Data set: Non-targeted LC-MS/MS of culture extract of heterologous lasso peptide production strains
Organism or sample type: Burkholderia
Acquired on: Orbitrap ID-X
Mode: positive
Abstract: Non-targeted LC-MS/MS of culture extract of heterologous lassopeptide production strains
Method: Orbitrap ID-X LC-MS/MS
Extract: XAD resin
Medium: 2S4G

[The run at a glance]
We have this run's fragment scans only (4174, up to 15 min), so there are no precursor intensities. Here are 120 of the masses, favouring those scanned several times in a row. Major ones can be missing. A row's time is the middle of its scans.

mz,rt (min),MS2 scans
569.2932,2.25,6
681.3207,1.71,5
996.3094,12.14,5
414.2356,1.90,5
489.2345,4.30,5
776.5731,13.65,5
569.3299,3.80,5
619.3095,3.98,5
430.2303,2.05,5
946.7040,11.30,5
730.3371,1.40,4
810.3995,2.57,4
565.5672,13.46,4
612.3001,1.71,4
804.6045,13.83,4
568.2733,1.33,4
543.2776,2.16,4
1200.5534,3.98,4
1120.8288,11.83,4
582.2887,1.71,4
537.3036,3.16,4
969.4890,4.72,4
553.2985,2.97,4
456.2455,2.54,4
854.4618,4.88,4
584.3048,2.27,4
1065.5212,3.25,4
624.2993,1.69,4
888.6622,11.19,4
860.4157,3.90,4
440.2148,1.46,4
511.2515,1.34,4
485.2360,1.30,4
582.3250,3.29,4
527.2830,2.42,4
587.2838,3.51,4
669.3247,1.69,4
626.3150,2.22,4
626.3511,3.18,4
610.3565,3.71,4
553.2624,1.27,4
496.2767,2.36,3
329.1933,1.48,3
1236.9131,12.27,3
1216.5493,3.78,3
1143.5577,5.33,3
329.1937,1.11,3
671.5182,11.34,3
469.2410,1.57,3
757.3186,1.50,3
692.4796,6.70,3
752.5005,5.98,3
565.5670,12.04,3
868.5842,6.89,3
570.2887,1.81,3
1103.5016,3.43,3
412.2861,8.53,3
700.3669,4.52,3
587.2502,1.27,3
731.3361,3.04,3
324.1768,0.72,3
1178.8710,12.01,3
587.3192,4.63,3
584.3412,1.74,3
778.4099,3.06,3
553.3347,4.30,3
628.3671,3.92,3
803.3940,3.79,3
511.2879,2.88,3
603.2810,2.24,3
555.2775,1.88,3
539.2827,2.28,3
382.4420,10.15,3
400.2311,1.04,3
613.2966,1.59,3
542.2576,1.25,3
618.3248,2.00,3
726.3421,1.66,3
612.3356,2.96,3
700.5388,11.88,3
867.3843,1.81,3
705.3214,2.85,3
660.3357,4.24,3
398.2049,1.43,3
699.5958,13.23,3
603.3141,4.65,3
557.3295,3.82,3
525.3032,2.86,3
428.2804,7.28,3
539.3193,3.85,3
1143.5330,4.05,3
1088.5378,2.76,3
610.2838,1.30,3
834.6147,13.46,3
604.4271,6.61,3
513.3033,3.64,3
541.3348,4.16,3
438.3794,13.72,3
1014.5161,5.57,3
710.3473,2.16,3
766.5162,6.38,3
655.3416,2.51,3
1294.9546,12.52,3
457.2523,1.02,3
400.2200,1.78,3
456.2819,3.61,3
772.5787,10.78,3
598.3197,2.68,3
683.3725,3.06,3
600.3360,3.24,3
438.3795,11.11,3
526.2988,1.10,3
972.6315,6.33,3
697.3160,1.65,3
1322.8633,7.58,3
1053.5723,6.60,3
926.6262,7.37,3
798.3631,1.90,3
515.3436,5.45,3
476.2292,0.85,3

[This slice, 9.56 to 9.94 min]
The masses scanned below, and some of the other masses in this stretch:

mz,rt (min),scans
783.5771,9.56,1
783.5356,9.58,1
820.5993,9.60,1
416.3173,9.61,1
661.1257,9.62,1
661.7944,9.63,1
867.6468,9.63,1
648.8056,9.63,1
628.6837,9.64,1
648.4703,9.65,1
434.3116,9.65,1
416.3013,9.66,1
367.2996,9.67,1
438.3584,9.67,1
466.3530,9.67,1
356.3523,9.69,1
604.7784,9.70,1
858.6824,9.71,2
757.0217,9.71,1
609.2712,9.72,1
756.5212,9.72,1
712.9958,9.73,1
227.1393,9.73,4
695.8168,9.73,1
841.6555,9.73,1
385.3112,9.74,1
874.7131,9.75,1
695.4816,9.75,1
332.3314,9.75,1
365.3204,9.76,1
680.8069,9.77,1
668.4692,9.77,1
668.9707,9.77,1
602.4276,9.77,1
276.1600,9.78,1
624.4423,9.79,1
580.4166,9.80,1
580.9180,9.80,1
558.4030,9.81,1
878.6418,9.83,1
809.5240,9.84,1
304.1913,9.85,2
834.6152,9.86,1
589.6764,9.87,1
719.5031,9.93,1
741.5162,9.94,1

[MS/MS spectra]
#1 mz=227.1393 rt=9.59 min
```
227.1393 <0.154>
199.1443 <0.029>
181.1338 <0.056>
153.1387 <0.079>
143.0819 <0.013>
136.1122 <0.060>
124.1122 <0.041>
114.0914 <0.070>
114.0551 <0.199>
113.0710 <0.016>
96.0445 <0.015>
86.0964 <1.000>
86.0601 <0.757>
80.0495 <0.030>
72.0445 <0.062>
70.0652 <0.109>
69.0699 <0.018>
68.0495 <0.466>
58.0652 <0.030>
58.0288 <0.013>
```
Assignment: Neutral formula C11H18N2O3 ([M+H]+); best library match cyclo(L-Leu-L-4-Hyp), SMILES CC(C)CC1NC(=O)C2CC(O)CN2C1=O. Stereochemistry is not determined.
Peak assignments:
- 227.1393: precursor
- 199.1443: C10H19N2O2+ (CO lost)
- 181.1338: C10H17N2O+ (CH2O2 lost)
- 153.1387: C9H17N2+ (C2H2O3 lost)
- 143.0819: C6H11N2O2+ (C5H8O lost)
- 136.1122: C9H14N+ (C2H5NO3 lost)
- 124.1122: C8H14N+
- 114.0914: C6H12NO+
- 114.0551: C5H8NO2+
- 96.0445: C5H6NO+
- 86.0964: C5H12N+
- 86.0601: C4H8NO+
- 80.0495: C5H6N+
- 72.0445: C3H6NO+
- 70.0652: C4H8N+
- 69.0699: C5H9+
- 68.0495: C4H6N+
- 58.0652: C3H8N+

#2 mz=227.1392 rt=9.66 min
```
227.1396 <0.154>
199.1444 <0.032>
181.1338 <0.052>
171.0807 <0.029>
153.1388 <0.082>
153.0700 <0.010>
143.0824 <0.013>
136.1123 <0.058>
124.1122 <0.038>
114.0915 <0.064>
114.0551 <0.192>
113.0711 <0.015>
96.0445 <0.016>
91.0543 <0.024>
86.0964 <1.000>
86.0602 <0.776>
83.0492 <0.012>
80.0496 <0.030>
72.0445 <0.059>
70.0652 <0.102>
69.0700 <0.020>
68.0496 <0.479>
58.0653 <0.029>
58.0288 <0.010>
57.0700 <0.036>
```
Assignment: C11H18N2O3, [M+H]+: cyclo(L-Leu-L-4-Hyp) or an isomer (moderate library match). CC(C)CC1NC(=O)C2CC(O)CN2C1=O.
Peak assignments:
- 227.1396: precursor
- 199.1444: C10H19N2O2+ (CO lost)
- 181.1338: C10H17N2O+ (CH2O2 lost)
- 153.1388: C9H17N2+ (C2H2O3 lost)
- 143.0824: C6H11N2O2+ (C5H8O lost)
- 136.1123: C9H14N+ (C2H5NO3 lost)
- 124.1122: C8H14N+
- 114.0915: C6H12NO+
- 114.0551: C5H8NO2+
- 96.0445: C5H6NO+
- 86.0964: C5H12N+
- 86.0602: C4H8NO+
- 80.0496: C5H6N+
- 72.0445: C3H6NO+
- 70.0652: C4H8N+
- 69.0700: C5H9+
- 68.0496: C4H6N+
- 58.0653: C3H8N+

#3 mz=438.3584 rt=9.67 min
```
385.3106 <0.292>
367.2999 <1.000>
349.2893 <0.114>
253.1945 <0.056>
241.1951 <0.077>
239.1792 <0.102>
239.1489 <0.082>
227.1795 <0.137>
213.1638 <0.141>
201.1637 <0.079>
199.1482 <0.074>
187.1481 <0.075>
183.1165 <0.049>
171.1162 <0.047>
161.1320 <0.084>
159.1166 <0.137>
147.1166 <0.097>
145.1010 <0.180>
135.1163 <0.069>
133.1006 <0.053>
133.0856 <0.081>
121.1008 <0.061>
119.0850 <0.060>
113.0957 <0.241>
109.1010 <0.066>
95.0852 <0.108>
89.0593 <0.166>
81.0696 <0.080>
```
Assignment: Tentatively CCC(=O)CCC(C)C1CCC2C3C(O)CC4CC(O)CCC4(C)C3CC(O)C12C or a related isomer (C26H44O4, [M+NH4]+). Estimated probability 0.51. Likely class: Steroids and steroid derivatives.
Peak assignments:
- 385.3106: C26H41O2+ (2 H2O + NH3 lost)
- 367.2999: C26H39O+
- 349.2893: C26H37+
- 239.1792: C18H23+
- 227.1795: C17H23+
- 213.1638: C16H21+
- 201.1637: C15H21+
- 199.1482: C15H19+
- 187.1481: C14H19+
- 183.1165: C14H15+
- 171.1162: C13H15+
- 161.1320: C12H17+
- 159.1166: C12H15+
- 147.1166: C11H15+
- 145.1010: C11H13+
- 135.1163: C10H15+
- 133.1006: C10H13+
- 121.1008: C9H13+
- 119.0850: C9H11+
- 113.0957: C7H13O+
- 109.1010: C8H13+
- 95.0852: C7H11+
- 81.0696: C6H9+
Possible structures for C26H44O4 [M+NH4]+ (probability):
- CCC(=O)CCC(C)C1CCC2C3C(O)CC4CC(O)CCC4(C)C3CC(O)C12C 40%
- CC(C=O)CC(C)C1CCC2C3C(O)C(C)C4CC(O)CCC4(C)C3CC(O)C12C 7%
- CC(=O)CCC(C)C1CCC2C3C(O)CC4(C)CC(O)CCC4(C)C3CC(O)C12C 4%
- CCC(=O)CCC(C)C1CCC2C3CC(O)C4CC(O)CCC4(C)C3CC(O)C12C 4%
- something else 45%

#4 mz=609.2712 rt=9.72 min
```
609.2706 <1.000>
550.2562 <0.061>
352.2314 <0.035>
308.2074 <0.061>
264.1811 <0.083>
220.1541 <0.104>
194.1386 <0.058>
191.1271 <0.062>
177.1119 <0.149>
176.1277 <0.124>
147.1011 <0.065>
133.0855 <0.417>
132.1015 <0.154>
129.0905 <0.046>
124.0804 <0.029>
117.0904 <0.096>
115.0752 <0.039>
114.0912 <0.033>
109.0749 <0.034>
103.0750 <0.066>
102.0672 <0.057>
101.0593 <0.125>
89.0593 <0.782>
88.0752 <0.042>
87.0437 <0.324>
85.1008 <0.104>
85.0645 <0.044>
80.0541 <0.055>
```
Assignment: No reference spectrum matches. Formula: undetermined. Low-mass fragments fit 115.0752 C6H11O2+, 89.0593 C4H9O2+, 88.0752 C4H10NO+, 87.0437 C4H7O2+, 85.1008 C6H13+.

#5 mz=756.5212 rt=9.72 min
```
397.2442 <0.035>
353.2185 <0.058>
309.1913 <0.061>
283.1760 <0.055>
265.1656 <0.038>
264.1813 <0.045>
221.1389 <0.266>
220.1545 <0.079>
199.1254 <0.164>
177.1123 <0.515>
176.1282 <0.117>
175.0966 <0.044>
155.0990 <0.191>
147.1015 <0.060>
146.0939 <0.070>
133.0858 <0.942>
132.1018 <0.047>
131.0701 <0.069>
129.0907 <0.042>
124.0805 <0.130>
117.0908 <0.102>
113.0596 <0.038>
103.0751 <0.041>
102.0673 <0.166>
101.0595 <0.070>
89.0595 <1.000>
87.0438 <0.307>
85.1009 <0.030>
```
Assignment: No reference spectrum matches. Candidate ion formulas, none certain: C41H75NO9P+ 0.17. Low-mass fragments fit 147.1015 C7H15O3+, 133.0858 C6H13O3+, 131.0701 C6H11O3+, 117.0908 C6H13O2+, 89.0595 C4H9O2+, 87.0438 C4H7O2+.

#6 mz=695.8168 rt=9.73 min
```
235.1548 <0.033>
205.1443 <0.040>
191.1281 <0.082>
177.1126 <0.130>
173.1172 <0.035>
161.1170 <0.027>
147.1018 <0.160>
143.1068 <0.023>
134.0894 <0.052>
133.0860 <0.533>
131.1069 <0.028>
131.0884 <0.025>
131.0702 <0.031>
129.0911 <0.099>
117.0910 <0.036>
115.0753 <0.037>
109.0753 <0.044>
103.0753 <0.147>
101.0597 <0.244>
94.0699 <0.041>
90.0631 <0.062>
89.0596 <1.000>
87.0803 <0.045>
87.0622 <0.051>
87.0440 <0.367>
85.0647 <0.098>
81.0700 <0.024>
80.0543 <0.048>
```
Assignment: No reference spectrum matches. Formula: undetermined. Low-mass fragments fit 147.1018 C7H15O3+, 133.0860 C6H13O3+, 129.0911 C7H13O2+, 103.0753 C5H11O2+, 101.0597 C5H9O2+, 89.0596 C4H9O2+, 87.0440 C4H7O2+, 85.0647 C5H9O+.

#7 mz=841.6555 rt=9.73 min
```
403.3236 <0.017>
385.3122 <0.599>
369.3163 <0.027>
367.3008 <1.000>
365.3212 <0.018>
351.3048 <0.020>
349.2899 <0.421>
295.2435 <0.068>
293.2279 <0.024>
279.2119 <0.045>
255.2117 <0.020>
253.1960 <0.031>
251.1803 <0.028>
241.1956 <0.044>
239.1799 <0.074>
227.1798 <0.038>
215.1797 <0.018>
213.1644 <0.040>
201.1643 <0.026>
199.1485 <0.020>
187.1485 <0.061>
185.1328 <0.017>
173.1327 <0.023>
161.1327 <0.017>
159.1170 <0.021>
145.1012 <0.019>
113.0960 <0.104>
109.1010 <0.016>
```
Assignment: Appears at about the same time as scan 3, and the two masses fit one molecule, C26H44O4, as [M+NH4]+ there and [2M+H]+ here. So this ion is probably C52H89O8+.
Peak assignments:
- 367.3008: C26H39O+
- 349.2899: C26H37+
- 295.2435: C22H31+
- 279.2119: C21H27+
- 241.1956: C18H25+
- 239.1799: C18H23+
- 213.1644: C16H21+
- 187.1485: C14H19+
- 113.0960: C7H13O+

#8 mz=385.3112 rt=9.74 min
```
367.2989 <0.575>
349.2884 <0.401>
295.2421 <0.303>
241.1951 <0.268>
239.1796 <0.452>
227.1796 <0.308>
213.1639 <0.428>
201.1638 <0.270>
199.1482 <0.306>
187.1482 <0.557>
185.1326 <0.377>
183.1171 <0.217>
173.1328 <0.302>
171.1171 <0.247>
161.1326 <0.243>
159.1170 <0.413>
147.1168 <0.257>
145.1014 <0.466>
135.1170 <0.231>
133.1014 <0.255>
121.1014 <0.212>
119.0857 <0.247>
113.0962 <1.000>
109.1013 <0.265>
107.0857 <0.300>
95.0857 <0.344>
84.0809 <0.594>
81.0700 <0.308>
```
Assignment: Elutes with scan 3, and the two masses fit one molecule, C26H44O4, as [M+NH4]+ there and [M+H-2H2O]+ here. From this scan alone: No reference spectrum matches. Formula: undetermined. Low-mass fragments fit 173.1328 C13H17+, 171.1171 C13H15+, 161.1326 C12H17+, 159.1170 C12H15+, 147.1168 C11H15+, 145.1014 C11H13+, 135.1170 C10H15+, 133.1014 C10H13+, 121.1014 C9H13+, 119.0857 C9H11+, 113.0962 C7H13O+, 109.1013 C8H13+, 107.0857 C8H11+, 95.0857 C7H11+, 84.0809 C5H10N+, 81.0700 C6H9+.

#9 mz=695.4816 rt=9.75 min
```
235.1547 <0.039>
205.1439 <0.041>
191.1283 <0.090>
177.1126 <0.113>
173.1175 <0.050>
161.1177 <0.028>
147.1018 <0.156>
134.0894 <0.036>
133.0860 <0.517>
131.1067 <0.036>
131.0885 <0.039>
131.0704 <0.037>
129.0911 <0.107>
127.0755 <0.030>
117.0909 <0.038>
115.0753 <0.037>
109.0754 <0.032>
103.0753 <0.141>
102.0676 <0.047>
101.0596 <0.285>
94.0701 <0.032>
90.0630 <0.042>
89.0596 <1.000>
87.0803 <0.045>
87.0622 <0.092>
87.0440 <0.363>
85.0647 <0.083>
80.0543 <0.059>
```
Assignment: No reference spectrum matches. Formula: undetermined. Low-mass fragments fit 173.1175 C9H17O3+, 147.1018 C7H15O3+, 133.0860 C6H13O3+, 129.0911 C7H13O2+, 103.0753 C5H11O2+, 101.0596 C5H9O2+, 89.0596 C4H9O2+, 87.0440 C4H7O2+, 85.0647 C5H9O+.

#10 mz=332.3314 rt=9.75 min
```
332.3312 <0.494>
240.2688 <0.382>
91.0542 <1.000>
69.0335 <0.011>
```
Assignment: Tentatively Benzyl-dimethyl-tetradecylammonium, CCCCCCCCCCCCCC[N+](C)(C)Cc1ccccc1 or a related isomer (C23H42N, [M]+). Estimated probability 0.60.
Peak assignments:
- 332.3312: precursor
- 240.2688: C16H34N+ (C7H8 lost)
- 91.0542: C7H7+

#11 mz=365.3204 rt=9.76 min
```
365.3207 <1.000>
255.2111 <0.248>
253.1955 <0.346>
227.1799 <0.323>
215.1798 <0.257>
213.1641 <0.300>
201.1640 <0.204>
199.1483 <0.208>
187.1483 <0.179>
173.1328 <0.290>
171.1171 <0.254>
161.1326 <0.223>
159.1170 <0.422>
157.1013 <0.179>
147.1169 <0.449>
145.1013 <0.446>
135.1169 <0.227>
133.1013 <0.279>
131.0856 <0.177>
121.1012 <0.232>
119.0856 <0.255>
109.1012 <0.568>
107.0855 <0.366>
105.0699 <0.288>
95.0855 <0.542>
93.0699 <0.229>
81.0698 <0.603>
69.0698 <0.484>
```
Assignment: The ion is C27H41+. Estimated probability 0.99.
Peak assignments:
- 365.3207: precursor
- 255.2111: C19H27+
- 253.1955: C19H25+
- 227.1799: C17H23+
- 215.1798: C16H23+
- 213.1641: C16H21+
- 201.1640: C15H21+
- 199.1483: C15H19+
- 187.1483: C14H19+
- 173.1328: C13H17+
- 171.1171: C13H15+
- 161.1326: C12H17+
- 159.1170: C12H15+
- 157.1013: C12H13+
- 147.1169: C11H15+
- 145.1013: C11H13+
- 135.1169: C10H15+
- 133.1013: C10H13+
- 131.0856: C10H11+
- 121.1012: C9H13+
- 119.0856: C9H11+
- 109.1012: C8H13+
- 107.0855: C8H11+
- 105.0699: C8H9+
- 95.0855: C7H11+
- 93.0699: C7H9+
- 81.0698: C6H9+
- 69.0698: C5H9+

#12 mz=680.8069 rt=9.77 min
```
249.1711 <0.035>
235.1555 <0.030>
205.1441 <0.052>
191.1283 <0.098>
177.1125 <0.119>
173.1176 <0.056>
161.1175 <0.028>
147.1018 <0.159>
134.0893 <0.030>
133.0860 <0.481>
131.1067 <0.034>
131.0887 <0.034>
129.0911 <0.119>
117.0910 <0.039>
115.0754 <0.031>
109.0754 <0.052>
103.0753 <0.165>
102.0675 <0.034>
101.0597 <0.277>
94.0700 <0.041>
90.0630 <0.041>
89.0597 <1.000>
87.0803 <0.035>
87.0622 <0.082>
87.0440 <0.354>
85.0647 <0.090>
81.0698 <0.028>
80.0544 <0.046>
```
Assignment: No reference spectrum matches. Formula: undetermined. Low-mass fragments fit 173.1176 C9H17O3+, 147.1018 C7H15O3+, 133.0860 C6H13O3+, 129.0911 C7H13O2+, 103.0753 C5H11O2+, 101.0597 C5H9O2+, 89.0597 C4H9O2+, 87.0440 C4H7O2+, 85.0647 C5H9O+.

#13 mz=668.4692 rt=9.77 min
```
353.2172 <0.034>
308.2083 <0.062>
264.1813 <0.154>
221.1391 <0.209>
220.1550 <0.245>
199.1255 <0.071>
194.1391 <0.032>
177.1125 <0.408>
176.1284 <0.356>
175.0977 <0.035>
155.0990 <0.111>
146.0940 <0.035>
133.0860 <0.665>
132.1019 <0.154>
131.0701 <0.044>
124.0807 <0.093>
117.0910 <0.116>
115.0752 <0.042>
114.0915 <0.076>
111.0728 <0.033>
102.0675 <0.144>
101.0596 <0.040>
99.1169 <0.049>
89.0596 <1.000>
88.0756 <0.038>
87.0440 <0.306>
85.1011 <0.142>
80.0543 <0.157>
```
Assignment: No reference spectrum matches. Formula: undetermined. Low-mass fragments fit 133.0860 C6H13O3+, 132.1019 C6H14NO2+, 117.0910 C6H13O2+, 114.0915 C6H12NO+, 89.0596 C4H9O2+, 87.0440 C4H7O2+, 85.1011 C6H13+.

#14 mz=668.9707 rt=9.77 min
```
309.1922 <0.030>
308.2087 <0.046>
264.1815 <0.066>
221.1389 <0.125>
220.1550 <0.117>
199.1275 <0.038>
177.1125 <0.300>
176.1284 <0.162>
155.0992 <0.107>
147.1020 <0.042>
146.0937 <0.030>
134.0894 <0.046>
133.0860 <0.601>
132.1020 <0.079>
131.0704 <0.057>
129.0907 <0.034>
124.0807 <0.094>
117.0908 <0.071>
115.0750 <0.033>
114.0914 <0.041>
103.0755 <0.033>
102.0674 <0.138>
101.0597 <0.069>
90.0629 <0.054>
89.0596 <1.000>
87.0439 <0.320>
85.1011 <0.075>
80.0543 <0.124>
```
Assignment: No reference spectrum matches. Formula: undetermined. Low-mass fragments fit 133.0860 C6H13O3+, 132.1020 C6H14NO2+, 131.0704 C6H11O3+, 117.0908 C6H13O2+, 101.0597 C5H9O2+, 89.0596 C4H9O2+, 87.0439 C4H7O2+, 85.1011 C6H13+.

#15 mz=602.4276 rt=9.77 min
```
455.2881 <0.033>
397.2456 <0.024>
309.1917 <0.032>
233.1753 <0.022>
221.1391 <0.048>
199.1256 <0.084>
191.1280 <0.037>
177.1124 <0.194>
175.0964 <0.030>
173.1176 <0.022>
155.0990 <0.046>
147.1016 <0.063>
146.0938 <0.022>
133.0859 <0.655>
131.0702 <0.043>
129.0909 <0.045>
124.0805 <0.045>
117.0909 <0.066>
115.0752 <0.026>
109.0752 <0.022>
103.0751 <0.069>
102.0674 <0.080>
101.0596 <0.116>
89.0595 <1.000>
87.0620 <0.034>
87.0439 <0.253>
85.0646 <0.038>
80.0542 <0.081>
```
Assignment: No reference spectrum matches. Candidate ion formulas, none certain: C32H60NO9+ 0.60. Under C32H60NO9+: assigned product ions: 147.1016 C7H15O3+, 131.0702 C6H11O3+, 129.0909 C7H13O2+, 117.0909 C6H13O2+, 103.0751 C5H11O2+, 101.0596 C5H9O2+, 87.0439 C4H7O2+.

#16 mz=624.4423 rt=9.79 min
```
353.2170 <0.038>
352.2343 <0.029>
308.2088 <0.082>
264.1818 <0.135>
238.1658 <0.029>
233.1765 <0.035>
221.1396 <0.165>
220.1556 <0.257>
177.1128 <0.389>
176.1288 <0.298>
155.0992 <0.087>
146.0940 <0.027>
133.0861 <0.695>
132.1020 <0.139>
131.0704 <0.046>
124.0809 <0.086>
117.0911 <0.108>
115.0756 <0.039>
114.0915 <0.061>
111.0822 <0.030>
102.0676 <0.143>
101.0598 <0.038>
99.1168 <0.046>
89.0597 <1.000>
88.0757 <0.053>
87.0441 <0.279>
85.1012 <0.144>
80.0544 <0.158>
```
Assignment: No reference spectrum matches. Formula: undetermined. Low-mass fragments fit 133.0861 C6H13O3+, 132.1020 C6H14NO2+, 117.0911 C6H13O2+, 114.0915 C6H12NO+, 89.0597 C4H9O2+, 88.0757 C4H10NO+, 87.0441 C4H7O2+, 85.1012 C6H13+.

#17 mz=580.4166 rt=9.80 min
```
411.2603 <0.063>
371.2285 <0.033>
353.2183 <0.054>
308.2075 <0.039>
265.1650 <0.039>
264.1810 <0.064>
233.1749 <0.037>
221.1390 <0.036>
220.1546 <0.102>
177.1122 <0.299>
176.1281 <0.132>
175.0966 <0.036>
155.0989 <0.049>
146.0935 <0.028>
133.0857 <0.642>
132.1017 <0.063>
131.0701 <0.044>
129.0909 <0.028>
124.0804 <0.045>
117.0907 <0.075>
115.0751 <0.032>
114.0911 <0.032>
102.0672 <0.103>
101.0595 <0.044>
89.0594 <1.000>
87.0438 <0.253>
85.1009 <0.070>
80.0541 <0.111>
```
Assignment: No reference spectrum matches. Formula: undetermined. Low-mass fragments fit 89.0594 C4H9O2+, 87.0438 C4H7O2+, 85.1009 C6H13+.

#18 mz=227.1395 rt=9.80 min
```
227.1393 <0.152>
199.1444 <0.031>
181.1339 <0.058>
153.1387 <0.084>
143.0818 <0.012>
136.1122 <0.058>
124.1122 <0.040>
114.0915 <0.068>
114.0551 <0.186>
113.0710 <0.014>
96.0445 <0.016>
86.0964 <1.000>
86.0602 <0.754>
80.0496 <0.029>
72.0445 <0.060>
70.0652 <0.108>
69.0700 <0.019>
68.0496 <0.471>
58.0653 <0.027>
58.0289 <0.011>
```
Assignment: [M+H]+, C11H18N2O3, CC(C)CC1NC(=O)C2CC(O)CN2C1=O, cyclo(L-Leu-L-4-Hyp) [level 2] Regioisomers cannot be ruled out by MS2.
Peak assignments:
- 227.1393: precursor
- 199.1444: C10H19N2O2+ (CO lost)
- 181.1339: C10H17N2O+ (CH2O2 lost)
- 153.1387: C9H17N2+ (C2H2O3 lost)
- 143.0818: C6H11N2O2+ (C5H8O lost)
- 136.1122: C9H14N+ (C2H5NO3 lost)
- 124.1122: C8H14N+
- 114.0915: C6H12NO+
- 114.0551: C5H8NO2+
- 96.0445: C5H6NO+
- 86.0964: C5H12N+
- 86.0602: C4H8NO+
- 80.0496: C5H6N+
- 72.0445: C3H6NO+
- 70.0652: C4H8N+
- 69.0700: C5H9+
- 68.0496: C4H6N+
- 58.0653: C3H8N+

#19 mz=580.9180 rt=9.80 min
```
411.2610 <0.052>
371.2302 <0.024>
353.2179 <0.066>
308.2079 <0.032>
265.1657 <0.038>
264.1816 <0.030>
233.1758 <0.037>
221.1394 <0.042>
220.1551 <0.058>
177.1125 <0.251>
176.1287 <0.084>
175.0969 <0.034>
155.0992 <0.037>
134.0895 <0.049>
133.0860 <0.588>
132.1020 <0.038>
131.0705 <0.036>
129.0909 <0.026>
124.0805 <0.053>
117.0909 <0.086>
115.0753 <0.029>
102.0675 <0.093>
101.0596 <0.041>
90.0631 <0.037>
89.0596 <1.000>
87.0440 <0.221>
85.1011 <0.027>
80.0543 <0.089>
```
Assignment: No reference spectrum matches. Formula: undetermined. Low-mass fragments fit 133.0860 C6H13O3+, 117.0909 C6H13O2+, 89.0596 C4H9O2+, 87.0440 C4H7O2+.

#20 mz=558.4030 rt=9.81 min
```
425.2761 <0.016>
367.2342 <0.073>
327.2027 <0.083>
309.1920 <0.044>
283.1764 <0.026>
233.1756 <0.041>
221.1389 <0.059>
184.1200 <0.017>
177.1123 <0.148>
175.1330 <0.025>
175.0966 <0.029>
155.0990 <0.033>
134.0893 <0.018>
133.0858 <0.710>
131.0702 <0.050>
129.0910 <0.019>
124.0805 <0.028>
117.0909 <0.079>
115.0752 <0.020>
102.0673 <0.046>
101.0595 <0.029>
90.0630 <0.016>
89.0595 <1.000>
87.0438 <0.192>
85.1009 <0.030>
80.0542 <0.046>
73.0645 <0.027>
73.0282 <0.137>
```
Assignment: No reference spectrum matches. Candidate ion formulas, none certain: C30H56NO8+ 0.21. Low-mass fragments fit 133.0858 C6H13O3+, 117.0909 C6H13O2+, 89.0595 C4H9O2+, 87.0438 C4H7O2+, 73.0282 C3H5O2+.

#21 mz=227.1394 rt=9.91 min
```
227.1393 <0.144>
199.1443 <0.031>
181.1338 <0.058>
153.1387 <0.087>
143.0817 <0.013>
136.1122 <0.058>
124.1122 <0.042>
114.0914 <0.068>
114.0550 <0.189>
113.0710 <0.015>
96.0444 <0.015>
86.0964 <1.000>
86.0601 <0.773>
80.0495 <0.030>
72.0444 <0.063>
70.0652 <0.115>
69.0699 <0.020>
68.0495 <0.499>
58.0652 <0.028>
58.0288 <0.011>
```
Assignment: Putatively cyclo(L-Leu-L-4-Hyp) (C11H18N2O3, [M+H]+): CC(C)CC1NC(=O)C2CC(O)CN2C1=O No standard was run, so an isomer is possible.
Peak assignments:
- 227.1393: precursor
- 199.1443: C10H19N2O2+ (CO lost)
- 181.1338: C10H17N2O+ (CH2O2 lost)
- 153.1387: C9H17N2+ (C2H2O3 lost)
- 143.0817: C6H11N2O2+ (C5H8O lost)
- 136.1122: C9H14N+ (C2H5NO3 lost)
- 124.1122: C8H14N+
- 114.0914: C6H12NO+
- 114.0550: C5H8NO2+
- 96.0444: C5H6NO+
- 86.0964: C5H12N+
- 86.0601: C4H8NO+
- 80.0495: C5H6N+
- 72.0444: C3H6NO+
- 70.0652: C4H8N+
- 69.0699: C5H9+
- 68.0495: C4H6N+
- 58.0652: C3H8N+

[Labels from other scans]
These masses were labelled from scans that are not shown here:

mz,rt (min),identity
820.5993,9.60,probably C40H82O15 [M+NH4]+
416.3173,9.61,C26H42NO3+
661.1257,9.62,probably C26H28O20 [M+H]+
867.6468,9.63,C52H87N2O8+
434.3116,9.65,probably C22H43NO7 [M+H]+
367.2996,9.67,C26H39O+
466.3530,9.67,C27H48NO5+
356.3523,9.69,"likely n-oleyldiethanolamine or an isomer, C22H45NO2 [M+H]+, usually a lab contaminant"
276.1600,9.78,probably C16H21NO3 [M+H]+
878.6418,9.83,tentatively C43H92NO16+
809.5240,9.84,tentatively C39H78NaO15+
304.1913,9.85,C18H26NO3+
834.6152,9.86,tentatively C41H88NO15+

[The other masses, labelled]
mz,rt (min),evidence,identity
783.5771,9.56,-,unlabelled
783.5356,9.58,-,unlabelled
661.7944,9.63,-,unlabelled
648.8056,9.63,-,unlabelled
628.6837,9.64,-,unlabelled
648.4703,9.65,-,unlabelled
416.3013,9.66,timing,probably [M+H-H2O]+ of the molecule that gives 434.3116 (C22H43NO7)
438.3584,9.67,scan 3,"tentatively CCC(=O)CCC(C)C1CCC2C3C(O)CC4CC(O)CCC4(C)C3CC(O)C12C or an isomer, C26H44O4 [M+NH4]+"
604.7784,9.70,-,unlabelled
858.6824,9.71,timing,probably [2M+NH4]+ of the molecule that gives 438.3584 (C26H44O4)
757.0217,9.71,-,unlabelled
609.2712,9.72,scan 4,unlabelled
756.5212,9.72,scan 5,unlabelled
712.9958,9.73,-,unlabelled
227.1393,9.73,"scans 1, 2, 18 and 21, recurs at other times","putatively cyclo(L-Leu-L-4-Hyp) or an isomer, C11H18N2O3 [M+H]+ (perhaps background, or a peak's tail)"
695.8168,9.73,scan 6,unlabelled
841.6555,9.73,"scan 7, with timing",probably [2M+H]+ of the molecule that gives 438.3584 (C26H44O4)
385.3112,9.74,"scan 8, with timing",probably [M+H-2H2O]+ of the molecule that gives 438.3584 (C26H44O4)
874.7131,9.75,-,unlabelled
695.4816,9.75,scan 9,unlabelled
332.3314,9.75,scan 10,"tentatively Benzyl-dimethyl-tetradecylammonium or an isomer, C23H42N [M]+, usually a lab contaminant"
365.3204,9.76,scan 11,C27H41+
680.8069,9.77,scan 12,unlabelled
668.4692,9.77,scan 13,unlabelled
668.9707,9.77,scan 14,unlabelled
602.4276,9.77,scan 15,unlabelled
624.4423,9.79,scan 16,unlabelled
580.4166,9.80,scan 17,unlabelled
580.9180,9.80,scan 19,unlabelled
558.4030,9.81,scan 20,unlabelled
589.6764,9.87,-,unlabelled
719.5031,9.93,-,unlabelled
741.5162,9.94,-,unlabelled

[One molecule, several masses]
- At 9.65 min, 2 masses probably come from one molecule, C22H43NO7: 434.3116 [M+H]+ and 416.3013 [M+H-H2O]+.
- At 9.67 min, 4 masses probably come from one molecule, tentatively CCC(=O)CCC(C)C1CCC2C3C(O)CC4CC(O)CCC4(C)C3CC(O)C12C or an isomer (C26H44O4): 438.3584 [M+NH4]+, 385.3112 [M+H-2H2O]+, 841.6555 [2M+H]+ and 858.6824 [2M+NH4]+.